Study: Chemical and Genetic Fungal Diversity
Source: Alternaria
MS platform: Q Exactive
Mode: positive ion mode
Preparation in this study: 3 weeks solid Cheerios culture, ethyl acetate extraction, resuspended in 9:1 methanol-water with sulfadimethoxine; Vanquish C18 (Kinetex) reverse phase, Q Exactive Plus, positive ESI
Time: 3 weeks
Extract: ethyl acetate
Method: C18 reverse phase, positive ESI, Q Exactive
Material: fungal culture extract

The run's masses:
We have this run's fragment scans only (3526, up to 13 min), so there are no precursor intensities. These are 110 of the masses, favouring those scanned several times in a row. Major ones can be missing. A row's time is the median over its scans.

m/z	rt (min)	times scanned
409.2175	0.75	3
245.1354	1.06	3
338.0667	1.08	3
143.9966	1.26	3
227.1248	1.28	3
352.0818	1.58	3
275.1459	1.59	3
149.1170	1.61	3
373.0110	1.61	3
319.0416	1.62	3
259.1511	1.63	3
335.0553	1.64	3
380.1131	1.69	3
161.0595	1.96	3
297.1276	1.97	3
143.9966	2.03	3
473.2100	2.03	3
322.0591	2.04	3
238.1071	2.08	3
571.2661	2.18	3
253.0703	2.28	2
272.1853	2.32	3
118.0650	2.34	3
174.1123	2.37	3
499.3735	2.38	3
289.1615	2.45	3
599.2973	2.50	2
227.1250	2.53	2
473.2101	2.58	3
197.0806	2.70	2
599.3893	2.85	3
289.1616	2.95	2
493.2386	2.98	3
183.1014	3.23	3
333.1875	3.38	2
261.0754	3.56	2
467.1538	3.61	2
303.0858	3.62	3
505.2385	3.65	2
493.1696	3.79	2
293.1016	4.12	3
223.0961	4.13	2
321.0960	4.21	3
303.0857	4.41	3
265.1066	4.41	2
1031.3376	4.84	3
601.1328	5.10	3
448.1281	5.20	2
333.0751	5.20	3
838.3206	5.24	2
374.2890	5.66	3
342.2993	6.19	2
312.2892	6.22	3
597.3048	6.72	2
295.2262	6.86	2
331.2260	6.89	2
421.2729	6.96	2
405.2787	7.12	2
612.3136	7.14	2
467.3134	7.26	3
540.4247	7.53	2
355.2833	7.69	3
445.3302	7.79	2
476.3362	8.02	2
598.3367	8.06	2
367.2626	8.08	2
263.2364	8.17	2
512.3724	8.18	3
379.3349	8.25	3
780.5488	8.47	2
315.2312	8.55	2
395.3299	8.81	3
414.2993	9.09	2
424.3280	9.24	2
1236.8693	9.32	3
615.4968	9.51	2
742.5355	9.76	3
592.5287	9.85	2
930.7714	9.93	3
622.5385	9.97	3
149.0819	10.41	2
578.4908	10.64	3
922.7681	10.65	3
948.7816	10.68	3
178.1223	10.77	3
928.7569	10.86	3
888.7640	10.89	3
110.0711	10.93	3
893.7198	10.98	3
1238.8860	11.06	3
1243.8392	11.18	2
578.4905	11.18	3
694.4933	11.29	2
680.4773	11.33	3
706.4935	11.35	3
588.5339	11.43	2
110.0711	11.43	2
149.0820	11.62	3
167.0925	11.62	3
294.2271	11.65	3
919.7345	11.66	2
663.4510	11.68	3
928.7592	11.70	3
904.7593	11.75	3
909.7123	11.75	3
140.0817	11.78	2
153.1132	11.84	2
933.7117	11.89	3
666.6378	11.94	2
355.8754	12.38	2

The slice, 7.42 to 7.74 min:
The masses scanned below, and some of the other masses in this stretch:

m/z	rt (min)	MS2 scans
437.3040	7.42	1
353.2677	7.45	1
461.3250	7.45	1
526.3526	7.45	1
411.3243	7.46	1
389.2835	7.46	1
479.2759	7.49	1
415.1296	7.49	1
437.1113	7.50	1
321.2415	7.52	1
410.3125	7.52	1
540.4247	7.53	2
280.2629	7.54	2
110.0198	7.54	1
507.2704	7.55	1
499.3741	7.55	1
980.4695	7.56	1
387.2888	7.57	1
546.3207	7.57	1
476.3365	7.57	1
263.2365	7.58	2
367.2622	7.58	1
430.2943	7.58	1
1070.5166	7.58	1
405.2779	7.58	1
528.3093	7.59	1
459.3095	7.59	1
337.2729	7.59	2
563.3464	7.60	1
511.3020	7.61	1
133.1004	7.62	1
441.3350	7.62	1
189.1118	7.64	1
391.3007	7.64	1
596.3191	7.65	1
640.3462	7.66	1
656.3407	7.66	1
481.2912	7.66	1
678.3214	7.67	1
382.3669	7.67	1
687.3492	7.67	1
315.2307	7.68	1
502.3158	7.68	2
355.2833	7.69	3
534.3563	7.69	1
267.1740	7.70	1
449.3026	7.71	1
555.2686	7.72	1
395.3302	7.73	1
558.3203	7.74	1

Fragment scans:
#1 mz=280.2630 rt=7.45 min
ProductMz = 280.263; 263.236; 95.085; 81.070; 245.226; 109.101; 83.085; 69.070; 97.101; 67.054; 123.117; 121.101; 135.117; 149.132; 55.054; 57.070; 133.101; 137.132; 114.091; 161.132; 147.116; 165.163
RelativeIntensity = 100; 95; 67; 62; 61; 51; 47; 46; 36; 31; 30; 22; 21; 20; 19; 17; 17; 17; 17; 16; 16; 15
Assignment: Tentatively the lipid FA 18:2 amide (C18H33NO, [M+H]+).
Peak formulas, by exact mass: 55.054 = C4H7+ | 57.070 = C4H9+ | 67.054 = C5H7+ | 69.070 = C5H9+ | 81.070 = C6H9+ | 83.085 = C6H11+ | 95.085 = C7H11+ | 97.101 = C7H13+ | 109.101 = C8H13+ | 114.091 = C6H12NO+ | 121.101 = C9H13+ | 123.117 = C9H15+ | 133.101 = C10H13+ | 135.117 = C10H15+ | 137.132 = C10H17+ | 147.116 = C11H15+ | 149.132 = C11H17+ | 165.163 = C12H21+ | 245.226 = C18H29+ | 263.236 = C18H31O+ | 280.263 = precursor

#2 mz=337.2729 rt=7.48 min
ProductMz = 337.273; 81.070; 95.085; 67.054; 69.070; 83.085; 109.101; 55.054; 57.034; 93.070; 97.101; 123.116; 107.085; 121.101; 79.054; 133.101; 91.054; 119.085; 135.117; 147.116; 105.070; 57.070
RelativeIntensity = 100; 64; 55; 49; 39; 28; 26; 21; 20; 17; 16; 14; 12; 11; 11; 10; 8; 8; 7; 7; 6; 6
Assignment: Ion formula C21H37O3+; adduct and structure open.
Peak formulas, by exact mass: 55.054 = C4H7+ | 57.034 = C3H5O+ | 57.070 = C4H9+ | 67.054 = C5H7+ | 69.070 = C5H9+ | 79.054 = C6H7+ | 81.070 = C6H9+ | 83.085 = C6H11+ | 91.054 = C7H7+ | 93.070 = C7H9+ | 95.085 = C7H11+ | 97.101 = C7H13+ | 105.070 = C8H9+ | 107.085 = C8H11+ | 109.101 = C8H13+ | 119.085 = C9H11+ | 121.101 = C9H13+ | 123.116 = C9H15+ | 133.101 = C10H13+ | 135.117 = C10H15+ | 147.116 = C11H15+ | 337.273 = precursor

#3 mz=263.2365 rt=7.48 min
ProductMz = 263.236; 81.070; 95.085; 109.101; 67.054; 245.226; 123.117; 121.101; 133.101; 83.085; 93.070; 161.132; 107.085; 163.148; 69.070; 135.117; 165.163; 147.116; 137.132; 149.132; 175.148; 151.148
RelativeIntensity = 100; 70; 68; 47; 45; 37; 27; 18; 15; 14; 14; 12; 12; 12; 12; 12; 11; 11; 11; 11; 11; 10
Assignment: Elutes with scan 1, and together they fit one molecule, C18H33NO, as [M+H]+ there and [M+H-NH3]+ here. That would make the ion C18H31O+.
Peak formulas, by exact mass: 67.054 = C5H7+ | 69.070 = C5H9+ | 81.070 = C6H9+ | 83.085 = C6H11+ | 93.070 = C7H9+ | 95.085 = C7H11+ | 107.085 = C8H11+ | 109.101 = C8H13+ | 121.101 = C9H13+ | 123.117 = C9H15+ | 133.101 = C10H13+ | 135.117 = C10H15+ | 137.132 = C10H17+ | 147.116 = C11H15+ | 149.132 = C11H17+ | 151.148 = C11H19+ | 161.132 = C12H17+ | 163.148 = C12H19+ | 165.163 = C12H21+ | 175.148 = C13H19+ | 245.226 = C18H29+ | 263.236 = precursor

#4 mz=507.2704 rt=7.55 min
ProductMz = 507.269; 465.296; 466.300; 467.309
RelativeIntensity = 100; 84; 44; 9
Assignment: Ion formula C29H40NaO6+; adduct and structure open. This ion alone may not settle the call. Much of the strong signal is not assigned to this ion.

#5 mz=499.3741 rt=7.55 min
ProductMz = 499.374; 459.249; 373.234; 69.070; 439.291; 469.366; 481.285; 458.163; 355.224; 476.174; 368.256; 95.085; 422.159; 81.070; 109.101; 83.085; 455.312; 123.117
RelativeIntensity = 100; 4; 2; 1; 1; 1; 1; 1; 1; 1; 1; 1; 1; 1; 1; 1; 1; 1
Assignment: Ion formula C30H52NaO4+; adduct and structure open. This ion alone may not settle the call.

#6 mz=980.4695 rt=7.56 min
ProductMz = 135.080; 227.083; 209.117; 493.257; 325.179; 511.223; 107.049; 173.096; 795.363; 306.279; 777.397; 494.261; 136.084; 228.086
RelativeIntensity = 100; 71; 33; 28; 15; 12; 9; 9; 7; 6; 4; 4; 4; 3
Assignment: Fragments with one fitting formula: 135.080 C9H11O+, 107.049 C7H7O+.

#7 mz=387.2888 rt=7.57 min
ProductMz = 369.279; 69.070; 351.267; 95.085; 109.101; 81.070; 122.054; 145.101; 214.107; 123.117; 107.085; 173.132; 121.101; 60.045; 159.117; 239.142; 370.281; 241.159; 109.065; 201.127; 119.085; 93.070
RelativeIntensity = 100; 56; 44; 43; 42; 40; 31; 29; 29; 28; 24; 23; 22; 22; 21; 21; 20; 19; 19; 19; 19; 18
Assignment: Ion formula C25H39O3+; adduct and structure open.
Peak formulas, by exact mass: 69.070 = C5H9+ | 81.070 = C6H9+ | 93.070 = C7H9+ | 95.085 = C7H11+ | 107.085 = C8H11+ | 109.065 = C7H9O+ | 109.101 = C8H13+ | 119.085 = C9H11+ | 121.101 = C9H13+ | 123.117 = C9H15+ | 145.101 = C11H13+ | 159.117 = C12H15+ | 173.132 = C13H17+ | 201.127 = C14H17O+ | 241.159 = C17H21O+ | 351.267 = C25H35O+ | 369.279 = C25H37O2+

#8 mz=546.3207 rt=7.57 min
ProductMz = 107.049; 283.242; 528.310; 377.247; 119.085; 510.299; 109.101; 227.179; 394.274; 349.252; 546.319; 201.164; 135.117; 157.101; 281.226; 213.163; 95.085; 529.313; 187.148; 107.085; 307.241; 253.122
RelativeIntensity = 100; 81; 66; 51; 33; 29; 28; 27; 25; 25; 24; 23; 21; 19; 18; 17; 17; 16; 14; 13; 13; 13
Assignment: Ion formula C34H44NO5+; adduct and structure open.
Peak formulas, by exact mass: 95.085 = C7H11+ | 107.049 = C7H7O+ | 107.085 = C8H11+ | 109.101 = C8H13+ | 119.085 = C9H11+ | 135.117 = C10H15+ | 157.101 = C12H13+ | 187.148 = C14H19+ | 201.164 = C15H21+ | 213.163 = C16H21+ | 227.179 = C17H23+ | 253.122 = C17H17O2+ | 281.226 = C21H29+ | 283.242 = C21H31+ | 307.241 = C23H31+ | 349.252 = C25H33O+ | 377.247 = C26H33O2+ | 394.274 = C26H36NO2+ | 510.299 = C34H40NO3+ | 528.310 = C34H42NO4+ | 546.319 = precursor

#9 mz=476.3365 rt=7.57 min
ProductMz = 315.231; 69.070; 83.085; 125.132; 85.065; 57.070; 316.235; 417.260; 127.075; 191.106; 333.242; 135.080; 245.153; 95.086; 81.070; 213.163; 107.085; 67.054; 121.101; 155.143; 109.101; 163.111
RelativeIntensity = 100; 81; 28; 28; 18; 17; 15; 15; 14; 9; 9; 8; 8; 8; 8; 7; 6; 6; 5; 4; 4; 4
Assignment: Best ion formula, uncertain: C28H46NO5+.
Peak formulas, by exact mass: 57.070 = C4H9+ | 67.054 = C5H7+ | 69.070 = C5H9+ | 81.070 = C6H9+ | 83.085 = C6H11+ | 85.065 = C5H9O+ | 95.086 = C7H11+ | 107.085 = C8H11+ | 109.101 = C8H13+ | 121.101 = C9H13+ | 125.132 = C9H17+ | 127.075 = C7H11O2+ | 135.080 = C9H11O+ | 155.143 = C10H19O+ | 163.111 = C11H15O+ | 191.106 = C12H15O2+ | 213.163 = C16H21+ | 245.153 = C16H21O2+ | 315.231 = C21H31O2+ | 333.242 = C21H33O3+

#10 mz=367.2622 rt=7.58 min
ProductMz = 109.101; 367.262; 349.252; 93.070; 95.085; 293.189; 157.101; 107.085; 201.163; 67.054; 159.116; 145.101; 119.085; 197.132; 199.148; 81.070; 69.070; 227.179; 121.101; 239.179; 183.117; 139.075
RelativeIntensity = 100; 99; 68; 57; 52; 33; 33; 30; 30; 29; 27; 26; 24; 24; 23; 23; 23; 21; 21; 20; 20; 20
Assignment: Ion formula C25H35O2+; adduct and structure open. Class: Prenol lipids.
Peak formulas, by exact mass: 67.054 = C5H7+ | 69.070 = C5H9+ | 81.070 = C6H9+ | 93.070 = C7H9+ | 95.085 = C7H11+ | 107.085 = C8H11+ | 109.101 = C8H13+ | 119.085 = C9H11+ | 121.101 = C9H13+ | 139.075 = C8H11O2+ | 145.101 = C11H13+ | 157.101 = C12H13+ | 159.116 = C12H15+ | 183.117 = C14H15+ | 197.132 = C15H17+ | 199.148 = C15H19+ | 201.163 = C15H21+ | 227.179 = C17H23+ | 239.179 = C18H23+ | 293.189 = C21H25O+ | 349.252 = C25H33O+ | 367.262 = precursor

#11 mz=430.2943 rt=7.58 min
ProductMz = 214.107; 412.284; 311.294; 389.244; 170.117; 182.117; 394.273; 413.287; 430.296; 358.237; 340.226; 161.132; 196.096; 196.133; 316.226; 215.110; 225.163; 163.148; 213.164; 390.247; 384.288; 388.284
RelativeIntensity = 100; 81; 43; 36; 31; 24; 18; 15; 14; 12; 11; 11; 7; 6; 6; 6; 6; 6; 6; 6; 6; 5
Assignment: Likely formula C26H39NO4 ([M+H]+, ion C26H40NO4+).
Candidates for C26H39NO4 [M+H]+, with the chance of each: CCC(C)c1c(O)c(C(=O)C2C3C(C)CC(C)CC3C=CC2C2(C)OC2C)c(O)n1C 17% | C=C(C(C)O)C1C=CC2CC(C)CC(C)C2C1C(O)=C1C(=O)C(C(C)CC)N(C)C1=O 6% | not listed 77%
Peak formulas, by exact mass: 161.132 = C12H17+ | 163.148 = C12H19+ | 170.117 = C9H16NO2+ | 182.117 = C10H16NO2+ | 196.096 = C10H14NO3+ | 196.133 = C11H18NO2+ | 213.164 = C16H21+ | 214.107 = C10H16NO4+ | 225.163 = C17H21+ | 316.226 = C20H30NO2+ | 340.226 = C22H30NO2+ | 358.237 = C22H32NO3+ | 384.288 = C25H38NO2+ | 388.284 = C24H38NO3+ | 394.273 = C26H36NO2+ | 412.284 = C26H38NO3+ | 430.296 = precursor

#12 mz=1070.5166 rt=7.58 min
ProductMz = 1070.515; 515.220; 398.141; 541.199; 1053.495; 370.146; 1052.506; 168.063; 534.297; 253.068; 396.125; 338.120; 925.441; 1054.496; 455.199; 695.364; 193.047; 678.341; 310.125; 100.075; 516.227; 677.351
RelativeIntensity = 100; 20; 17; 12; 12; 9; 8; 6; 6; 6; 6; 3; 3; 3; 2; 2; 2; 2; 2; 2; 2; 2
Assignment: Precursor loses H2O to 1052.506. Fragments with one fitting formula: 100.075 C5H10NO+.

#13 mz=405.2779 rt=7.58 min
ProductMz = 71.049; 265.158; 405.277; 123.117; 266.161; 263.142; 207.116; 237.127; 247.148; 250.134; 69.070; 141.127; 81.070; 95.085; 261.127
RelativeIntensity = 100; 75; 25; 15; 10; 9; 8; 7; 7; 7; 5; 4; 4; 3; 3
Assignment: Best ion formula, uncertain: C28H37O2+.
Peak formulas, by exact mass: 69.070 = C5H9+ | 71.049 = C4H7O+ | 81.070 = C6H9+ | 123.117 = C9H15+ | 141.127 = C9H17O+ | 207.116 = C16H15+ | 237.127 = C17H17O+ | 247.148 = C19H19+ | 263.142 = C19H19O+ | 265.158 = C19H21O+ | 405.277 = precursor

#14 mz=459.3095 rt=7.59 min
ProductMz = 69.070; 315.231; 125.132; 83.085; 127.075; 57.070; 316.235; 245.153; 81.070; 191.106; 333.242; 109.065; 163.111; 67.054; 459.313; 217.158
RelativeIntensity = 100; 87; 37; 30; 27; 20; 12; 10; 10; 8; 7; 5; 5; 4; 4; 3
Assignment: Ion formula C28H43O5+; adduct and structure open. Class: Prenol lipids.
Peak formulas, by exact mass: 57.070 = C4H9+ | 69.070 = C5H9+ | 81.070 = C6H9+ | 83.085 = C6H11+ | 109.065 = C7H9O+ | 125.132 = C9H17+ | 127.075 = C7H11O2+ | 163.111 = C11H15O+ | 191.106 = C12H15O2+ | 245.153 = C16H21O2+ | 315.231 = C21H31O2+ | 333.242 = C21H33O3+ | 459.313 = precursor

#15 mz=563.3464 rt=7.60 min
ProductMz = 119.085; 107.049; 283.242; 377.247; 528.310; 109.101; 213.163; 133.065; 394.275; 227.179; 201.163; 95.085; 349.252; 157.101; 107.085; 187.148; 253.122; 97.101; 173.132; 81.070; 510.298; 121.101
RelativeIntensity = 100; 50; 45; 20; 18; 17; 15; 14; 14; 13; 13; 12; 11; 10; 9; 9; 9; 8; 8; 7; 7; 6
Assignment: Likely formula C34H43NO5 ([M+NH4]+, ion C34H47N2O5+).
Peak formulas, by exact mass: 81.070 = C6H9+ | 95.085 = C7H11+ | 97.101 = C7H13+ | 107.049 = C7H7O+ | 107.085 = C8H11+ | 109.101 = C8H13+ | 119.085 = C9H11+ | 121.101 = C9H13+ | 133.065 = C9H9O+ | 157.101 = C12H13+ | 173.132 = C13H17+ | 187.148 = C14H19+ | 201.163 = C15H21+ | 213.163 = C16H21+ | 227.179 = C17H23+ | 253.122 = C17H17O2+ | 283.242 = C21H31+ | 349.252 = C25H33O+ | 377.247 = C26H33O2+ | 394.275 = C26H36NO2+ | 510.298 = C34H40NO3+ | 528.310 = C34H42NO4+

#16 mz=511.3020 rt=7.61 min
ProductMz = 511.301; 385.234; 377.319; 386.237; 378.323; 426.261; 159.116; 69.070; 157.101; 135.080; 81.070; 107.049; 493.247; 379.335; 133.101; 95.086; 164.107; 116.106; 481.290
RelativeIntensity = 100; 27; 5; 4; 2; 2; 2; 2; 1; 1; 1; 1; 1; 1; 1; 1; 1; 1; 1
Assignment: Likely formula C29H44O6 ([M+Na]+, ion C29H44NaO6+). Class: Steroids and steroid derivatives.
Candidates for C29H44O6 [M+Na]+, with the chance of each: CC(C)C1=CC(=O)OC1C(O)C(C)C1CCC2C3CC(=O)C4CC(O)C(O)CC4(C)C3CCC12C 34% | not listed 66%
Peak formulas, by exact mass: 69.070 = C5H9+ | 81.070 = C6H9+ | 107.049 = C7H7O+ | 135.080 = C9H11O+ | 157.101 = C12H13+ | 159.116 = C12H15+ | 385.234 = C22H34NaO4+ | 511.301 = precursor

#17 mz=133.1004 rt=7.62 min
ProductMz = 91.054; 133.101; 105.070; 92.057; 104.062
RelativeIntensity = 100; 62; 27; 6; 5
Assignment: Ion formula C10H13+; adduct and structure open. May be an in-source fragment.
Peak formulas, by exact mass: 91.054 = C7H7+ | 105.070 = C8H9+ | 133.101 = precursor

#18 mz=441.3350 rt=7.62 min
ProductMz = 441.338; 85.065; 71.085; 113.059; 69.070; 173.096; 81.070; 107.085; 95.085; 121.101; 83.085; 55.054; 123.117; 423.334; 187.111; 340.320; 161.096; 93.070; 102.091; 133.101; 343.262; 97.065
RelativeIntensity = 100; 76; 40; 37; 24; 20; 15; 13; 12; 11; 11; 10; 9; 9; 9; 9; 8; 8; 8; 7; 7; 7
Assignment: Ion formula C29H45O3+; adduct and structure open.
Peak formulas, by exact mass: 55.054 = C4H7+ | 69.070 = C5H9+ | 71.085 = C5H11+ | 81.070 = C6H9+ | 83.085 = C6H11+ | 85.065 = C5H9O+ | 93.070 = C7H9+ | 95.085 = C7H11+ | 97.065 = C6H9O+ | 107.085 = C8H11+ | 113.059 = C6H9O2+ | 121.101 = C9H13+ | 123.117 = C9H15+ | 133.101 = C10H13+ | 161.096 = C11H13O+ | 173.096 = C12H13O+ | 187.111 = C13H15O+ | 343.262 = C23H35O2+ | 441.338 = precursor

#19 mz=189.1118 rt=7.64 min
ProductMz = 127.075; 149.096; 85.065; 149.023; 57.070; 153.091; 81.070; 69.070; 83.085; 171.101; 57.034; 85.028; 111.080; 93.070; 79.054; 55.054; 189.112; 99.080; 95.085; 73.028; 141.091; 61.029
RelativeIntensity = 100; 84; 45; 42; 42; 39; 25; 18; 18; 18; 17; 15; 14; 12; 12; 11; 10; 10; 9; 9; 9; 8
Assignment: Ion formula C9H17O4+; adduct and structure open. May be an in-source fragment.
Peak formulas, by exact mass: 55.054 = C4H7+ | 57.034 = C3H5O+ | 57.070 = C4H9+ | 61.029 = C2H5O2+ | 69.070 = C5H9+ | 73.028 = C3H5O2+ | 79.054 = C6H7+ | 81.070 = C6H9+ | 83.085 = C6H11+ | 85.028 = C4H5O2+ | 85.065 = C5H9O+ | 93.070 = C7H9+ | 95.085 = C7H11+ | 99.080 = C6H11O+ | 111.080 = C7H11O+ | 127.075 = C7H11O2+ | 141.091 = C8H13O2+ | 153.091 = C9H13O2+ | 171.101 = C9H15O3+ | 189.112 = precursor

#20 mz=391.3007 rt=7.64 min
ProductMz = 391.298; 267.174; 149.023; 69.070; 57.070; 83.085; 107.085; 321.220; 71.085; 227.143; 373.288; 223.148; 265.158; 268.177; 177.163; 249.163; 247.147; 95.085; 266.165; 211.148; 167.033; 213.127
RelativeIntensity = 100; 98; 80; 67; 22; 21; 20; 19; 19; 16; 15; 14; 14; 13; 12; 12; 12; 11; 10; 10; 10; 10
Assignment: Fragments with one fitting formula: 107.085 C8H11+, 95.085 C7H11+, 83.085 C6H11+, 71.085 C5H11+, 69.070 C5H9+, 57.070 C4H9+.

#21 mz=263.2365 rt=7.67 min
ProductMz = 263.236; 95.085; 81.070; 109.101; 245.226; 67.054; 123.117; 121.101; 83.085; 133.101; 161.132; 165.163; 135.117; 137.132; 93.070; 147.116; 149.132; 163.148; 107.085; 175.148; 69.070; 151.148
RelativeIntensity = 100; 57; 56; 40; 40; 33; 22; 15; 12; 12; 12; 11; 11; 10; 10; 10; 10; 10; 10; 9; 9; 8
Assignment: This mass peaks at the same time as that of scan 1, and the two masses fit one molecule, C18H33NO, as [M+H]+ there and [M+H-NH3]+ here. So this ion is probably C18H31O+.
Peak formulas, by exact mass: 67.054 = C5H7+ | 69.070 = C5H9+ | 81.070 = C6H9+ | 83.085 = C6H11+ | 93.070 = C7H9+ | 95.085 = C7H11+ | 107.085 = C8H11+ | 109.101 = C8H13+ | 121.101 = C9H13+ | 123.117 = C9H15+ | 133.101 = C10H13+ | 135.117 = C10H15+ | 137.132 = C10H17+ | 147.116 = C11H15+ | 149.132 = C11H17+ | 151.148 = C11H19+ | 161.132 = C12H17+ | 163.148 = C12H19+ | 165.163 = C12H21+ | 175.148 = C13H19+ | 245.226 = C18H29+ | 263.236 = precursor

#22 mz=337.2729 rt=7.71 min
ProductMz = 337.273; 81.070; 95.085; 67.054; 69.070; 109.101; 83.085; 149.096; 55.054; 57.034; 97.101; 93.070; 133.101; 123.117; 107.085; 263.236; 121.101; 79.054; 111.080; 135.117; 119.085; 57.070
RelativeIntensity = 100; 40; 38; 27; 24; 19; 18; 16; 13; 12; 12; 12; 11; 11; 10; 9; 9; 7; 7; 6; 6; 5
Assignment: Ion formula C21H37O3+; adduct and structure open.
Peak formulas, by exact mass: 55.054 = C4H7+ | 57.034 = C3H5O+ | 57.070 = C4H9+ | 67.054 = C5H7+ | 69.070 = C5H9+ | 79.054 = C6H7+ | 81.070 = C6H9+ | 83.085 = C6H11+ | 93.070 = C7H9+ | 95.085 = C7H11+ | 97.101 = C7H13+ | 107.085 = C8H11+ | 109.101 = C8H13+ | 111.080 = C7H11O+ | 119.085 = C9H11+ | 121.101 = C9H13+ | 123.117 = C9H15+ | 133.101 = C10H13+ | 135.117 = C10H15+ | 149.096 = C10H13O+ | 263.236 = C18H31O+ | 337.273 = precursor

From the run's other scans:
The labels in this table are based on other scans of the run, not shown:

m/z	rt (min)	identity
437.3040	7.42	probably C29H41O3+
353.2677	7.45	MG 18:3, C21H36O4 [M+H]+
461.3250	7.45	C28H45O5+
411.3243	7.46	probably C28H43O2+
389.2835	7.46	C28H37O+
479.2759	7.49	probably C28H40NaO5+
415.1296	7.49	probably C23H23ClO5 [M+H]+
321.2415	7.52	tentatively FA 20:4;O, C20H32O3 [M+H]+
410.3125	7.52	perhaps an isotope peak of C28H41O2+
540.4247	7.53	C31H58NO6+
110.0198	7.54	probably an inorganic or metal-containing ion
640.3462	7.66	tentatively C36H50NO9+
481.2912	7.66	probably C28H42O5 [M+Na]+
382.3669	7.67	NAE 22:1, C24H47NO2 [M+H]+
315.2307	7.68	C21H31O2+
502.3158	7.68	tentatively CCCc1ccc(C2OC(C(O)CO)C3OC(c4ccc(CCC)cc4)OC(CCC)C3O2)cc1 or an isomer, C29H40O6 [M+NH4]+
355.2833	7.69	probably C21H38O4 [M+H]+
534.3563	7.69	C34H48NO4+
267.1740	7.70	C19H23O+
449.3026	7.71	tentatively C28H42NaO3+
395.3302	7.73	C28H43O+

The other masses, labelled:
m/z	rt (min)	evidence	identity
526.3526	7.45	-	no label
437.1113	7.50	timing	probably [M+Na]+ of the molecule that gives 415.1296 (C23H23ClO5)
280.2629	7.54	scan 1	tentatively FA 18:2 amide, C18H33NO [M+H]+
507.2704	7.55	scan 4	probably C29H40NaO6+ (the spectrum may be mixed)
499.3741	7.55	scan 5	probably C30H52NaO4+
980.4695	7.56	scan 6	no label
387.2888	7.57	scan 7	C25H39O3+
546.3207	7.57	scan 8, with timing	probably [M+H]+ of the molecule that gives 563.3464 (C34H43NO5)
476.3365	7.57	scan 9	tentatively C28H46NO5+
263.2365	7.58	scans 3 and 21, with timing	probably [M+H-NH3]+ of the molecule that gives 280.2629 (tentatively FA 18:2 amide)
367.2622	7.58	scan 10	C25H35O2+
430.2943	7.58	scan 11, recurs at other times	probably C26H39NO4 [M+H]+ (perhaps background, or a peak's tail)
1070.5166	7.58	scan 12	no label
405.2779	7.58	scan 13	tentatively C28H37O2+
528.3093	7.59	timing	probably [M+H-H2O]+ of the molecule that gives 563.3464 (C34H43NO5)
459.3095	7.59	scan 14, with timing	probably [M+H]+ of the molecule that gives 481.2912 (C28H42O5)
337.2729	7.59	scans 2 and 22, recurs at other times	C21H37O3+ (perhaps background, or a peak's tail)
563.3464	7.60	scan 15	probably C34H43NO5 [M+NH4]+
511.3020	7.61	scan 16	probably C29H44O6 [M+Na]+
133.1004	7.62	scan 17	C10H13+
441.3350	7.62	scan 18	C29H45O3+
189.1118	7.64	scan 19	C9H17O4+
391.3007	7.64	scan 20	no label
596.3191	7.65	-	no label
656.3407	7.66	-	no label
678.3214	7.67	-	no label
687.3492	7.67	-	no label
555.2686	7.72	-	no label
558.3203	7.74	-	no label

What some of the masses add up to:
- At 7.49 min, 2 masses probably come from one molecule, C23H23ClO5: 415.1296 [M+H]+ and 437.1113 [M+Na]+.
- At 7.54 min, 2 masses probably come from one molecule, tentatively FA 18:2 amide (C18H33NO): 280.2629 [M+H]+ and 263.2365 [M+H-NH3]+.
- At 7.60 min, 3 masses probably come from one molecule, C34H43NO5: 563.3464 [M+NH4]+, 546.3207 [M+H]+ and 528.3093 [M+H-H2O]+.
- At 7.66 min, 2 masses probably come from one molecule, C28H42O5: 481.2912 [M+Na]+ and 459.3095 [M+H]+.